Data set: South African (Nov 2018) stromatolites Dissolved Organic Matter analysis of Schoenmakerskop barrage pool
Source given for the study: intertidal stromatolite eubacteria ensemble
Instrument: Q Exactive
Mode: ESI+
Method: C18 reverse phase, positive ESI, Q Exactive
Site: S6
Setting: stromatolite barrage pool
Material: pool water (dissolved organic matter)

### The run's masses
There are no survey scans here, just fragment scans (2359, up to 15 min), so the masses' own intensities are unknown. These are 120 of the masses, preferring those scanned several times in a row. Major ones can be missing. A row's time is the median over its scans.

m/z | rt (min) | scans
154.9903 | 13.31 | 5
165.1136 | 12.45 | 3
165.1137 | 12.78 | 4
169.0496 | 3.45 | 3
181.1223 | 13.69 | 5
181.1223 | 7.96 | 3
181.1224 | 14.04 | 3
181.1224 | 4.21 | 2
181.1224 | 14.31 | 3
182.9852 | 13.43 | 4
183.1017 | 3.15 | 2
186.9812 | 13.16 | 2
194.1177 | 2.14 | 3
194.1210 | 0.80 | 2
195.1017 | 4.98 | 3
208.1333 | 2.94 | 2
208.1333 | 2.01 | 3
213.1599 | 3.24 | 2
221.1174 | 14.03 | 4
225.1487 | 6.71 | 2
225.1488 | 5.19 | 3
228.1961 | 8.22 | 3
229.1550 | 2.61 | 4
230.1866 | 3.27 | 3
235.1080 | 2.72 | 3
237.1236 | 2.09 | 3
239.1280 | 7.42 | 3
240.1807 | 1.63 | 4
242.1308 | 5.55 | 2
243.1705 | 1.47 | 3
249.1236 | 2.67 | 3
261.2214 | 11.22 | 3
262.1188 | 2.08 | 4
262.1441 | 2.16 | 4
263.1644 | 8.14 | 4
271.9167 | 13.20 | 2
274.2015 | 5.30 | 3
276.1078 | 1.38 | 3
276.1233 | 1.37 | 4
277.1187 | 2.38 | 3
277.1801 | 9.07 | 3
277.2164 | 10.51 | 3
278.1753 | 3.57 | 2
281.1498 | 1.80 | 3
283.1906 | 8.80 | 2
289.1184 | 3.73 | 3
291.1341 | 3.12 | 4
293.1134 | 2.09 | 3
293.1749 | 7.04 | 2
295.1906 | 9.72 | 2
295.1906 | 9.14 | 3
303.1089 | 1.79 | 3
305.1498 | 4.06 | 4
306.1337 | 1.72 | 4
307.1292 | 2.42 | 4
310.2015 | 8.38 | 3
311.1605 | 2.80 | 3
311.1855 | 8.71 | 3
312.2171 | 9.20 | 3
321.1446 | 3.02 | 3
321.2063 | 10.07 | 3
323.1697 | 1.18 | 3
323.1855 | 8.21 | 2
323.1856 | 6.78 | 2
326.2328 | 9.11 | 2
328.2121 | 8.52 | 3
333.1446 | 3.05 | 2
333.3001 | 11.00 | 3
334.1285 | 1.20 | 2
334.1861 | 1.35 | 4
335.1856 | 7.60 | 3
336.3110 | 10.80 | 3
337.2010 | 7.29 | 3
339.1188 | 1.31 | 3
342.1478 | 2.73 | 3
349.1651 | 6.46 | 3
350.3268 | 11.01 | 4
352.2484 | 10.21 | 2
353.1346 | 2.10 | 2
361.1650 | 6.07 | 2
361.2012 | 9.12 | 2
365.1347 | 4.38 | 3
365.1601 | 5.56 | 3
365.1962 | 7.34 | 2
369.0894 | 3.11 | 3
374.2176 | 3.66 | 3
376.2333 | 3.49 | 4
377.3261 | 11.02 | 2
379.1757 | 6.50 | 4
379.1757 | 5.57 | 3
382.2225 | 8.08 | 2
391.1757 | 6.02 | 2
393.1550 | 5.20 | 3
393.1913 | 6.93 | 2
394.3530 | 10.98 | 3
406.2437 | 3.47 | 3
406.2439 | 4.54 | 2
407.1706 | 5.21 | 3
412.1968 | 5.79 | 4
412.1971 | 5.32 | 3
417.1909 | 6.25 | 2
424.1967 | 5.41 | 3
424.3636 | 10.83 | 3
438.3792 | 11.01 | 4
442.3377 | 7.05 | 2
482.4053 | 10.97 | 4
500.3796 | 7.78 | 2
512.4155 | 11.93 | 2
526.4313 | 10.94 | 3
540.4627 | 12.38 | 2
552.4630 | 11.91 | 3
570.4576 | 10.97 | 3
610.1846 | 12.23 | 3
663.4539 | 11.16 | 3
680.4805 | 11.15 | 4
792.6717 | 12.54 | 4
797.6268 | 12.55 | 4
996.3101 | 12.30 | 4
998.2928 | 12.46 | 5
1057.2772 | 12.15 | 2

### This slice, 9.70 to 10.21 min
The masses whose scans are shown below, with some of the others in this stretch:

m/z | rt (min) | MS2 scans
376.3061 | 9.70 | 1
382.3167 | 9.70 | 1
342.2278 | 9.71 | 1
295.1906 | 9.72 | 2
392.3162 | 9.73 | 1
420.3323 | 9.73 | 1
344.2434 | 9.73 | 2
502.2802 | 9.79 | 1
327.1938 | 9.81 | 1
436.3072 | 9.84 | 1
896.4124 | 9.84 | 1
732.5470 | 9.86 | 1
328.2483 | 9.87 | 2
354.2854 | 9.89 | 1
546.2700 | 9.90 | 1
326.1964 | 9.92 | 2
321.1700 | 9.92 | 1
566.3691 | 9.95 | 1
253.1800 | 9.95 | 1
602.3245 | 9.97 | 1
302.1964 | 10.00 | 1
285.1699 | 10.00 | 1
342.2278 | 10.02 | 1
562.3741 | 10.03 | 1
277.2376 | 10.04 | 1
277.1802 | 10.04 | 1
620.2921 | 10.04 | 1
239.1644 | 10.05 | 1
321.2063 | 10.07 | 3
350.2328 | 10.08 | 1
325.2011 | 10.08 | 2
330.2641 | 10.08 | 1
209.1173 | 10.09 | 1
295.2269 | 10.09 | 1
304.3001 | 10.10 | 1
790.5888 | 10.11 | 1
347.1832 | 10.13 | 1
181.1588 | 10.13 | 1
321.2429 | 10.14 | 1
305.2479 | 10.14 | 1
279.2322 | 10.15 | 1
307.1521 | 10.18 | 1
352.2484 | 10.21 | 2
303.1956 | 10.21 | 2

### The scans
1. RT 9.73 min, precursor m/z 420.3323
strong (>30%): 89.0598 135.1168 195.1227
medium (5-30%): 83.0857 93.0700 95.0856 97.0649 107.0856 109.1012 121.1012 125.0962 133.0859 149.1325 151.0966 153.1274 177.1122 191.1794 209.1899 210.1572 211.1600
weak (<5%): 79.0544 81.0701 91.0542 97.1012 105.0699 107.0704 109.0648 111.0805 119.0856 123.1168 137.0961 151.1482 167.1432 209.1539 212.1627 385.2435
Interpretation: Ion C22H46NO6+, likely [M+NH4]+ of C22H42O6; structure open.
Peak assignments:
209.1899 C14H25O+
195.1227 C8H19O5+
191.1794 C14H23+
153.1274 C10H17O+
151.0966 C6H15O4+
149.1325 C11H17+
135.1168 C10H15+
125.0962 C8H13O+
119.0856 C9H11+
109.1012 C8H13+
107.0856 C8H11+
107.0704 C4H11O3+
97.0649 C6H9O+
95.0856 C7H11+
93.0700 C7H9+
83.0857 C6H11+
81.0701 C6H9+

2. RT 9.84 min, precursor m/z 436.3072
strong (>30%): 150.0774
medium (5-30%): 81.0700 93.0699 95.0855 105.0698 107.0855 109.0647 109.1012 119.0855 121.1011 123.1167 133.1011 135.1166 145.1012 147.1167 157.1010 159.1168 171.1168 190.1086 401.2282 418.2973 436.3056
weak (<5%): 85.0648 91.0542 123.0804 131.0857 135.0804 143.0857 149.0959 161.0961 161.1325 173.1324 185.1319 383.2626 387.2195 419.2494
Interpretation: Ion C26H38N5O+, likely [M]+ of C26H38N5O; structure open.
Peak assignments:
436.3056 precursor
418.2973 C26H36N5+ (H2O lost)
190.1086 C9H12N5+
173.1324 C13H17+
171.1168 C13H15+
161.1325 C12H17+
161.0961 C11H13O+
159.1168 C12H15+
157.1010 C12H13+
150.0774 C6H8N5+
149.0959 C10H13O+
147.1167 C11H15+
145.1012 C11H13+
135.1166 C10H15+
135.0804 C9H11O+
131.0857 C10H11+
123.1167 C9H15+
119.0855 C9H11+
109.1012 C8H13+
109.0647 C7H9O+
107.0855 C8H11+
105.0698 C8H9+
95.0855 C7H11+
93.0699 C7H9+
81.0700 C6H9+

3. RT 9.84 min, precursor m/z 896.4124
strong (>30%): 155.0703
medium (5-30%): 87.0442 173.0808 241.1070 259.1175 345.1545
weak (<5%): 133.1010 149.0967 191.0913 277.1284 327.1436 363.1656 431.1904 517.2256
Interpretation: Likely CC(O)CC(=O)OC(C)CC(=O)OC(C)CC(=O)OC(C)CC(=O)OC(C)CC(=O)OC(C)CC(=O)OC(C)CC(=O)OC(C)CC(=O)OC(C)CC(=O)OC(C)CC(=O)O (C40H62O21, [M+NH4]+).
Peak assignments:
431.1904 C20H31O10+
345.1545 C16H25O8+
327.1436 C16H23O7+
259.1175 C12H19O6+
241.1070 C12H17O5+
173.0808 C8H13O4+
155.0703 C8H11O3+
87.0442 C4H7O2+
Possible structures for C40H62O21 [M+NH4]+ (probability):
71% CC(O)CC(=O)OC(C)CC(=O)OC(C)CC(=O)OC(C)CC(=O)OC(C)CC(=O)OC(C)CC(=O)OC(C)CC(=O)OC(C)CC(=O)OC(C)CC(=O)OC(C)CC(=O)O
29% none of these

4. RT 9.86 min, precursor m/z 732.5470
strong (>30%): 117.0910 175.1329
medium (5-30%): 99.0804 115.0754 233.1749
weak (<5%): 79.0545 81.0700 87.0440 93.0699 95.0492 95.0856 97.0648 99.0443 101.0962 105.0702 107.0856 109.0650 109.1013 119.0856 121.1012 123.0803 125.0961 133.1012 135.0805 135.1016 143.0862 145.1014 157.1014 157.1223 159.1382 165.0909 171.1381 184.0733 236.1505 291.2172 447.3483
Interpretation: [M+NH4]+ of C36H74O13; best candidate, uncertain: PPG (12), CC(O)COC(C)COC(C)COC(C)COC(C)COC(C)COC(C)COC(C)COC(C)COC(C)COC(C)COC(C)CO. Class: Organooxygen compounds.
Peak assignments:
233.1749 C12H25O4+
175.1329 C9H19O3+
117.0910 C6H13O2+
115.0754 C6H11O2+
101.0962 C6H13O+
99.0804 C6H11O+
97.0648 C6H9O+
87.0440 C4H7O2+
Possible structures for C36H74O13 [M+NH4]+ (probability):
67% PPG (12), CC(O)COC(C)COC(C)COC(C)COC(C)COC(C)COC(C)COC(C)COC(C)COC(C)COC(C)COC(C)CO
5% OCCCOCCCOCCCOCCCOCCCOCCCOCCCOCCCOCCCOCCCOCCCOCCCO
28% none of these

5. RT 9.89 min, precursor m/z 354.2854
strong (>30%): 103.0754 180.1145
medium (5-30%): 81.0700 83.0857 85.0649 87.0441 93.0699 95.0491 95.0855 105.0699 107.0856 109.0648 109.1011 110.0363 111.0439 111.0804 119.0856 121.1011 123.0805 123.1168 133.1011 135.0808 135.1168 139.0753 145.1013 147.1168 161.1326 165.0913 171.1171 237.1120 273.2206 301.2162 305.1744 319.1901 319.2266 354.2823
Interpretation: Tentative composition C17H40NO6+. This spectrum alone may not be enough to confirm it.
Peak assignments:
354.2823 precursor
180.1145 C11H16O2+•
171.1171 C13H15+
165.0913 C10H13O2+
161.1326 C12H17+
147.1168 C11H15+
145.1013 C11H13+
139.0753 C8H11O2+
135.1168 C10H15+
135.0808 C9H11O+
123.1168 C9H15+
119.0856 C9H11+
111.0804 C7H11O+
111.0439 C6H7O2+
109.1011 C8H13+
109.0648 C7H9O+
107.0856 C8H11+
105.0699 C8H9+
103.0754 C5H11O2+
95.0855 C7H11+
95.0491 C6H7O+
93.0699 C7H9+
87.0441 C4H7O2+
85.0649 C5H9O+
83.0857 C6H11+
81.0700 C6H9+
Possible structures for C17H36O6 [M+NH4]+ (probability):
11% CCOCC(C)OCC(C)OCC(C)OCC(C)OCC(C)O
3% CCOC(C)COC(C)COC(C)COC(C)COC(C)CO
86% none of these

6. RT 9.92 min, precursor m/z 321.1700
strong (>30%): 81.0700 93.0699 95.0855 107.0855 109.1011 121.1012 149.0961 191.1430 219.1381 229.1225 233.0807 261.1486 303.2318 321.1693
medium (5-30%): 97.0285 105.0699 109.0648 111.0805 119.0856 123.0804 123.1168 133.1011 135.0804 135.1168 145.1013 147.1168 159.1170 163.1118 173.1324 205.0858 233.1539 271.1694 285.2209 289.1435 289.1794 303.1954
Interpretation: Tentative composition C18H25O5+.
Peak assignments:
321.1693 precursor
289.1435 C17H21O4+ (CH4O lost)
261.1486 C16H21O3+ (C2H4O2 lost)
233.1539 C15H21O2+ (C3H4O3 lost)
233.0807 C13H13O4+ (C5H12O lost)
229.1225 C15H17O2+ (C3H8O3 lost)
219.1381 C14H19O2+
205.0858 C12H13O3+
191.1430 C13H19O+
173.1324 C13H17+
163.1118 C11H15O+
159.1170 C12H15+
149.0961 C10H13O+
147.1168 C11H15+
145.1013 C11H13+
135.1168 C10H15+
135.0804 C9H11O+
123.1168 C9H15+
119.0856 C9H11+
111.0805 C7H11O+
109.1011 C8H13+
109.0648 C7H9O+
107.0855 C8H11+
105.0699 C8H9+
97.0285 C5H5O2+
95.0855 C7H11+
93.0699 C7H9+
81.0700 C6H9+

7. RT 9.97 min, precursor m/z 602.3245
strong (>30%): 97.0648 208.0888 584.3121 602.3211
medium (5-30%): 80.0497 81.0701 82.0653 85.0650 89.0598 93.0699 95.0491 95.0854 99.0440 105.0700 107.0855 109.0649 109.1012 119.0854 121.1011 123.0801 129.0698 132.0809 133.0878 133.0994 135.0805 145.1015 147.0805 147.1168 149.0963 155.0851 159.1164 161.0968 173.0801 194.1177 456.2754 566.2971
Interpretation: Ranked ion formulas (unconfirmed): C33H49NO7P+ 0.82. If C33H49NO7P+: peaks explained: 584.3121 C33H47NO6P+, 194.1177 C11H16NO2+, 173.0801 C8H13O4+, 161.0968 C11H13O+, 159.1164 C12H15+, 155.0851 C12H11+, 149.0963 C10H13O+, 147.1168 C11H15+, 147.0805 C10H11O+, 145.1015 C11H13+, 135.0805 C9H11O+, 132.0809 C9H10N+, 129.0698 C10H9+, 119.0854 C9H11+, 109.1012 C8H13+, 109.0649 C7H9O+, 107.0855 C8H11+, 105.0700 C8H9+, 99.0440 C5H7O2+, 97.0648 C6H9O+, 95.0854 C7H11+, 95.0491 C6H7O+, 93.0699 C7H9+, 85.0650 C5H9O+, 82.0653 C5H8N+, 81.0701 C6H9+, 80.0497 C5H6N+.

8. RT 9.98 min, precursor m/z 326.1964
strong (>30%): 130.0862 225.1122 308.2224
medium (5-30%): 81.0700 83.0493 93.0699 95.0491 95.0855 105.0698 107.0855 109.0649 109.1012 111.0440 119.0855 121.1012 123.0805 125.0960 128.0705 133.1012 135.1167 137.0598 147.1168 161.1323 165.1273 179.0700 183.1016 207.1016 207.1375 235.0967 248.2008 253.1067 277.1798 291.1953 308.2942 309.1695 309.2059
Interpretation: Tentative composition C17H28NO5+.
Peak assignments:
309.1695 C17H25O5+ (NH3 lost)
253.1067 C13H17O5+ (C4H11N lost)
248.2008 C16H26NO+ (CH2O4 lost)
225.1122 C12H17O4+
207.1375 C13H19O2+
207.1016 C12H15O3+
183.1016 C10H15O3+
179.0700 C10H11O3+
165.1273 C11H17O+
161.1323 C12H17+
147.1168 C11H15+
137.0598 C8H9O2+
135.1167 C10H15+
130.0862 C6H12NO2+
128.0705 C6H10NO2+
125.0960 C8H13O+
119.0855 C9H11+
111.0440 C6H7O2+
109.1012 C8H13+
109.0649 C7H9O+
107.0855 C8H11+
105.0698 C8H9+
95.0855 C7H11+
95.0491 C6H7O+
93.0699 C7H9+
83.0493 C5H7O+
81.0700 C6H9+

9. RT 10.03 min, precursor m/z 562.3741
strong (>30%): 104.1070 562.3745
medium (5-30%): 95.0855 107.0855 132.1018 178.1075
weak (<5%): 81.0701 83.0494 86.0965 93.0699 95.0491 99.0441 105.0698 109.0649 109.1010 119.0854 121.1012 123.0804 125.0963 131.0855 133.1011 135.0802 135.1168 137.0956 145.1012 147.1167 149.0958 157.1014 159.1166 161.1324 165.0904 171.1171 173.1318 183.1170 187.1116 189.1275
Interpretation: [M+H]+ of C32H51NO7; a weak lead is LDGCC 22:6, CCC=CCC=CCC=CCC=CCC=CCC=CCCC(=O)OCC(O)COC(OCC[N+](C)(C)C)C(=O)[O-] or something close to it.
Peak assignments:
562.3745 precursor
178.1075 C7H16NO4+
132.1018 C6H14NO2+
109.1010 C8H13+
107.0855 C8H11+
104.1070 C5H14NO+
95.0855 C7H11+
93.0699 C7H9+
86.0965 C5H12N+

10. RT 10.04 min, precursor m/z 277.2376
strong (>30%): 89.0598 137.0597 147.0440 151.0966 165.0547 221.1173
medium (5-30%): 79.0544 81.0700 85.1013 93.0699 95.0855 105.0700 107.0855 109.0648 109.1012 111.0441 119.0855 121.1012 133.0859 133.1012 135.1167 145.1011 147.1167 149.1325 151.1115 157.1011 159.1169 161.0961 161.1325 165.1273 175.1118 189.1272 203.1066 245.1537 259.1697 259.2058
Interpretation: The ion is C15H33O4+.

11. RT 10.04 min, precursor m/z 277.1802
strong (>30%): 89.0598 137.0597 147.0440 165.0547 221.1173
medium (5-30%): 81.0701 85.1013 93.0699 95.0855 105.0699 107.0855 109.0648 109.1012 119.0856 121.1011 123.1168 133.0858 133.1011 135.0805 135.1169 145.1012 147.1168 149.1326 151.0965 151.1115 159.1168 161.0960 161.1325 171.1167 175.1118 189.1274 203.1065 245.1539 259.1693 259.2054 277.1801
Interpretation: [M+H]+ of C17H24O3; a weak lead is 3,5-Di-tert-butyl-4-hydroxycinnamic acid, (E)-, CC(C)(C)c1cc(C=CC(=O)O)cc(C(C)(C)C)c1O or something close to it.
Peak assignments:
277.1801 precursor
259.1693 C17H23O2+ (H2O lost)
245.1539 C16H21O2+ (CH4O lost)
221.1173 C13H17O3+ (C4H8 lost)
203.1065 C13H15O2+ (C4H10O lost)
189.1274 C13H17O+ (C4H8O2 lost)
175.1118 C12H15O+
171.1167 C13H15+
165.0547 C9H9O3+
161.1325 C12H17+
161.0960 C11H13O+
159.1168 C12H15+
151.1115 C10H15O+
149.1326 C11H17+
147.1168 C11H15+
147.0440 C9H7O2+
145.1012 C11H13+
137.0597 C8H9O2+
135.1169 C10H15+
135.0805 C9H11O+
123.1168 C9H15+
119.0856 C9H11+
109.1012 C8H13+
109.0648 C7H9O+
107.0855 C8H11+
105.0699 C8H9+
95.0855 C7H11+
93.0699 C7H9+
85.1013 C6H13+
81.0701 C6H9+

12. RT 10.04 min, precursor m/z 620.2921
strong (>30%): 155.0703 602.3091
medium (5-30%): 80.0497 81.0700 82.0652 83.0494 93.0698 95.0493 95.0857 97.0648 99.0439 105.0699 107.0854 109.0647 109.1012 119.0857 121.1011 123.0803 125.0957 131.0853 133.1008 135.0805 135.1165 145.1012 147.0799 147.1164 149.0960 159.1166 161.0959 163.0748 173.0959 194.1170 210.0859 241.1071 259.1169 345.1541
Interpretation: Fragments with one fitting formula: 159.1166 C12H15+, 155.0703 C8H11O3+, 149.0960 C10H13O+, 147.1164 C11H15+, 145.1012 C11H13+, 135.1165 C10H15+, 135.0805 C9H11O+, 131.0853 C10H11+, 125.0957 C8H13O+, 119.0857 C9H11+, 109.1012 C8H13+, 109.0647 C7H9O+, 107.0854 C8H11+, 105.0699 C8H9+, 99.0439 C5H7O2+, 97.0648 C6H9O+, 95.0857 C7H11+, 95.0493 C6H7O+, 93.0698 C7H9+, 83.0494 C5H7O+, 82.0652 C5H8N+, 81.0700 C6H9+, 80.0497 C5H6N+.

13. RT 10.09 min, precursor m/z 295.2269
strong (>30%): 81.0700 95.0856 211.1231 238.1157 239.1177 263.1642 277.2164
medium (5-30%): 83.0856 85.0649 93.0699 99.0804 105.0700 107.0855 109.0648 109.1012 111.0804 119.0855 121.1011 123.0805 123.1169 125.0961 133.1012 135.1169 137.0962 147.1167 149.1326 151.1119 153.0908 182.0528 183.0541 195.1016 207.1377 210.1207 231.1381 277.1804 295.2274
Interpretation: Ion C18H31O3+, likely [M+H]+ of C18H30O3; structure open.
Peak assignments:
295.2274 precursor
277.2164 C18H29O2+ (H2O lost)
207.1377 C13H19O2+ (C5H12O lost)
195.1016 C11H15O3+
153.0908 C9H13O2+
151.1119 C10H15O+
149.1326 C11H17+
147.1167 C11H15+
137.0962 C9H13O+
135.1169 C10H15+
125.0961 C8H13O+
123.1169 C9H15+
119.0855 C9H11+
111.0804 C7H11O+
109.1012 C8H13+
109.0648 C7H9O+
107.0855 C8H11+
105.0700 C8H9+
99.0804 C6H11O+
95.0856 C7H11+
93.0699 C7H9+
85.0649 C5H9O+
83.0856 C6H11+
81.0700 C6H9+

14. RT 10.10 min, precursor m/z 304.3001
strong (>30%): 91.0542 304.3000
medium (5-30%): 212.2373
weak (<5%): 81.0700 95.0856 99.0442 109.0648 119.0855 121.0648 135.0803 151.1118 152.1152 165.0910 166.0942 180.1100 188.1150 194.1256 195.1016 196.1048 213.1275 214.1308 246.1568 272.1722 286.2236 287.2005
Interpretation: The ion is C21H38N+. This scan alone may not settle the call.
Peak assignments:
304.3000 precursor
212.2373 C14H30N+ (C7H8 lost)
91.0542 C7H7+

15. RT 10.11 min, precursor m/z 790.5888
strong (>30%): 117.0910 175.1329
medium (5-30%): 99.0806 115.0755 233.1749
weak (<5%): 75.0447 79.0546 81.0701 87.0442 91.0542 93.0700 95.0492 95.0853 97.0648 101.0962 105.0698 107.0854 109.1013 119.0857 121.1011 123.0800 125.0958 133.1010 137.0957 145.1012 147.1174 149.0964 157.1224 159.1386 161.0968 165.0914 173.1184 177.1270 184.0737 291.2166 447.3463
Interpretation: Likely CC(O)COC(C)COC(C)COC(C)COC(C)COC(C)COC(C)COC(C)COC(C)COC(C)COC(C)COC(C)COC(C)CO (C39H80O14, [M+NH4]+).
Peak assignments:
233.1749 C12H25O4+
175.1329 C9H19O3+
117.0910 C6H13O2+
115.0755 C6H11O2+
101.0962 C6H13O+
99.0806 C6H11O+
81.0701 C6H9+
Possible structures for C39H80O14 [M+NH4]+ (probability):
74% CC(O)COC(C)COC(C)COC(C)COC(C)COC(C)COC(C)COC(C)COC(C)COC(C)COC(C)COC(C)COC(C)CO
26% none of these

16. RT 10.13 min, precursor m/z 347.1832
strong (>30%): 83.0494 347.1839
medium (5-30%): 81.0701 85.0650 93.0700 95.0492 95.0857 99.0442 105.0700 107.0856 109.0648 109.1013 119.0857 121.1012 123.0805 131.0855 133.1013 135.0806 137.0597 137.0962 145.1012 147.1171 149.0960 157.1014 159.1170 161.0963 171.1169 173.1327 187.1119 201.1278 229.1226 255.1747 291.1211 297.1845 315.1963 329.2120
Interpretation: Tentative composition C18H28NaO5+.
Peak assignments:
347.1839 precursor
291.1211 C14H20NaO5+ (C4H8 lost)
255.1747 C18H23O+
229.1226 C15H17O2+
201.1278 C14H17O+
187.1119 C13H15O+
173.1327 C13H17+
171.1169 C13H15+
161.0963 C11H13O+
159.1170 C12H15+
157.1014 C12H13+
149.0960 C10H13O+
147.1171 C11H15+
145.1012 C11H13+
137.0962 C9H13O+
137.0597 C8H9O2+
135.0806 C9H11O+
131.0855 C10H11+
119.0857 C9H11+
109.1013 C8H13+
109.0648 C7H9O+
107.0856 C8H11+
105.0700 C8H9+
99.0442 C5H7O2+
95.0857 C7H11+
95.0492 C6H7O+
93.0700 C7H9+
85.0650 C5H9O+
83.0494 C5H7O+
81.0701 C6H9+

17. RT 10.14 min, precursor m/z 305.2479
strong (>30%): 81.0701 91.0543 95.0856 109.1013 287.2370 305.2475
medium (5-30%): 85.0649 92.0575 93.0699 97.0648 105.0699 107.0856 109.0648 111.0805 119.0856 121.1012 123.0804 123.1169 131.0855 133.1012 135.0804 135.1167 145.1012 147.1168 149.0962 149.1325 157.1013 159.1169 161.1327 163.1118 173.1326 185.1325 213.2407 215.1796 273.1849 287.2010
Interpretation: Ion C20H33O2+, likely [M+H]+ of C20H32O2; structure open.
Peak assignments:
305.2475 precursor
287.2370 C20H31O+ (H2O lost)
215.1796 C16H23+ (C4H10O2 lost)
173.1326 C13H17+
163.1118 C11H15O+
161.1327 C12H17+
159.1169 C12H15+
157.1013 C12H13+
149.1325 C11H17+
149.0962 C10H13O+
147.1168 C11H15+
145.1012 C11H13+
135.1167 C10H15+
135.0804 C9H11O+
131.0855 C10H11+
123.1169 C9H15+
119.0856 C9H11+
111.0805 C7H11O+
109.1013 C8H13+
109.0648 C7H9O+
107.0856 C8H11+
105.0699 C8H9+
97.0648 C6H9O+
95.0856 C7H11+
93.0699 C7H9+
91.0543 C7H7+
85.0649 C5H9O+
81.0701 C6H9+

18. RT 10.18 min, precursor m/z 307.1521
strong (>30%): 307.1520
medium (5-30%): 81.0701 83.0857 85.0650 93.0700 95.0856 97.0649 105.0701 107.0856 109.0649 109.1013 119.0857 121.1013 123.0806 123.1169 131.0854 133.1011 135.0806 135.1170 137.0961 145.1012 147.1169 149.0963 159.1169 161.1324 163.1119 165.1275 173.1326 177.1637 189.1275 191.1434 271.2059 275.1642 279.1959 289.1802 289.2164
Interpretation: Ion C15H24NaO5+, likely [M+Na]+ of C15H24O5; structure open.
Peak assignments:
307.1520 precursor
191.1434 C13H19O+
189.1275 C13H17O+
177.1637 C13H21+
173.1326 C13H17+
165.1275 C11H17O+
163.1119 C11H15O+
161.1324 C12H17+
159.1169 C12H15+
149.0963 C10H13O+
147.1169 C11H15+
145.1012 C11H13+
137.0961 C9H13O+
135.1170 C10H15+
135.0806 C9H11O+
131.0854 C10H11+
123.1169 C9H15+
119.0857 C9H11+
109.1013 C8H13+
109.0649 C7H9O+
107.0856 C8H11+
105.0701 C8H9+
97.0649 C6H9O+
95.0856 C7H11+
93.0700 C7H9+
85.0650 C5H9O+
83.0857 C6H11+
81.0701 C6H9+
Possible structures for C15H24O5 [M+Na]+ (probability):
6% Dihydroartemisinin, CC1CCC2C(C)C(O)OC3OC4(C)CCC1C32OO4
5% CC1COC2OC3(C)CC(O)C4C(C)CCC1C24OO3
4% Miwanensin, CC1C2CC3(CC(=O)O2)C(C)CC(O)C3(O)C1(C)CO
85% none of these

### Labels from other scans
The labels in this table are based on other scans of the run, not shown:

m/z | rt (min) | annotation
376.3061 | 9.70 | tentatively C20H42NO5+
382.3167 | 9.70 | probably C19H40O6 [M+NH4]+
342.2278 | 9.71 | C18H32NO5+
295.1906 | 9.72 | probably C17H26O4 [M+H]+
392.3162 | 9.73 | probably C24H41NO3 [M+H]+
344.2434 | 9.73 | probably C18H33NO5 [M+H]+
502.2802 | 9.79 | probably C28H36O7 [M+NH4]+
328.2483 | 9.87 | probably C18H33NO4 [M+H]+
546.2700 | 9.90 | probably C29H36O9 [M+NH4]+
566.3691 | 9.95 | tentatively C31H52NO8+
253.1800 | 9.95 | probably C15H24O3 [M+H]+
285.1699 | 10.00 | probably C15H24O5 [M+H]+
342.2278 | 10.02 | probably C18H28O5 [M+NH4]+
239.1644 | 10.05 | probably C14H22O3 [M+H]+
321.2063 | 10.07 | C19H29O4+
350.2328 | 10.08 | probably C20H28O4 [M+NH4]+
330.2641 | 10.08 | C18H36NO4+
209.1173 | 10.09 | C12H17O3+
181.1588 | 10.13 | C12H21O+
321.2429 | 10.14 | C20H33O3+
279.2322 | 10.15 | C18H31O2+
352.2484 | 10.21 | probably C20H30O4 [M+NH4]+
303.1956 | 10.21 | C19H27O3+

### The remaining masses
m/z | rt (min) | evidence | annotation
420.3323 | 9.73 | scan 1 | probably C22H42O6 [M+NH4]+
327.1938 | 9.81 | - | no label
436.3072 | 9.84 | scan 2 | probably C26H38N5O [M]+
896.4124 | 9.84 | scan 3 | likely CC(O)CC(=O)OC(C)CC(=O)OC(C)CC(=O)OC(C)CC(=O)OC(C)CC(=O)OC(C)CC(=O)OC(C)CC(=O)OC(C)CC(=O)OC(C)CC(=O)OC(C)CC(=O)O, C40H62O21 [M+NH4]+
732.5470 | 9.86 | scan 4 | tentatively PPG (12), C36H74O13 [M+NH4]+, usually a lab contaminant
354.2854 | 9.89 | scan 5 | tentatively C17H40NO6+
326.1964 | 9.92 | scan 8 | tentatively C17H28NO5+
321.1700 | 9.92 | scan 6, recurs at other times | tentatively C18H25O5+ (perhaps background, or a peak's tail)
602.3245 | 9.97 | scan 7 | no label
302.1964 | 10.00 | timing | probably [M+NH4]+ of the molecule that gives 285.1699 (C15H24O5)
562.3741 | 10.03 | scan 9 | tentatively LDGCC 22:6 or an isomer, C32H51NO7 [M+H]+
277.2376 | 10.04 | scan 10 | probably C15H33O4+
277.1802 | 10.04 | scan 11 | tentatively 3,5-Di-tert-butyl-4-hydroxycinnamic acid, (E)- or an isomer, C17H24O3 [M+H]+, usually a lab contaminant
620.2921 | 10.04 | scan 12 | no label
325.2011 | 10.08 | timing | probably [M+H]+ of the molecule that gives 342.2278 (C18H28O5)
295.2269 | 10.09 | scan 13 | probably C18H30O3 [M+H]+
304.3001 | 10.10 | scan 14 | probably C21H38N+
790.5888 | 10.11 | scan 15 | likely CC(O)COC(C)COC(C)COC(C)COC(C)COC(C)COC(C)COC(C)COC(C)COC(C)COC(C)COC(C)COC(C)CO, C39H80O14 [M+NH4]+, usually a lab contaminant
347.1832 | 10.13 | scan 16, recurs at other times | tentatively C18H28NaO5+ (perhaps background, or a peak's tail)
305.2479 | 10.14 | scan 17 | probably C20H32O2 [M+H]+
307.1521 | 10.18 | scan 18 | probably C15H24O5 [M+Na]+

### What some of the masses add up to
- At 10.00 min, 2 masses probably come from one molecule, C15H24O5: 285.1699 [M+H]+ and 302.1964 [M+NH4]+.
- At 10.02 min, 2 masses probably come from one molecule, C18H28O5: 342.2278 [M+NH4]+ and 325.2011 [M+H]+.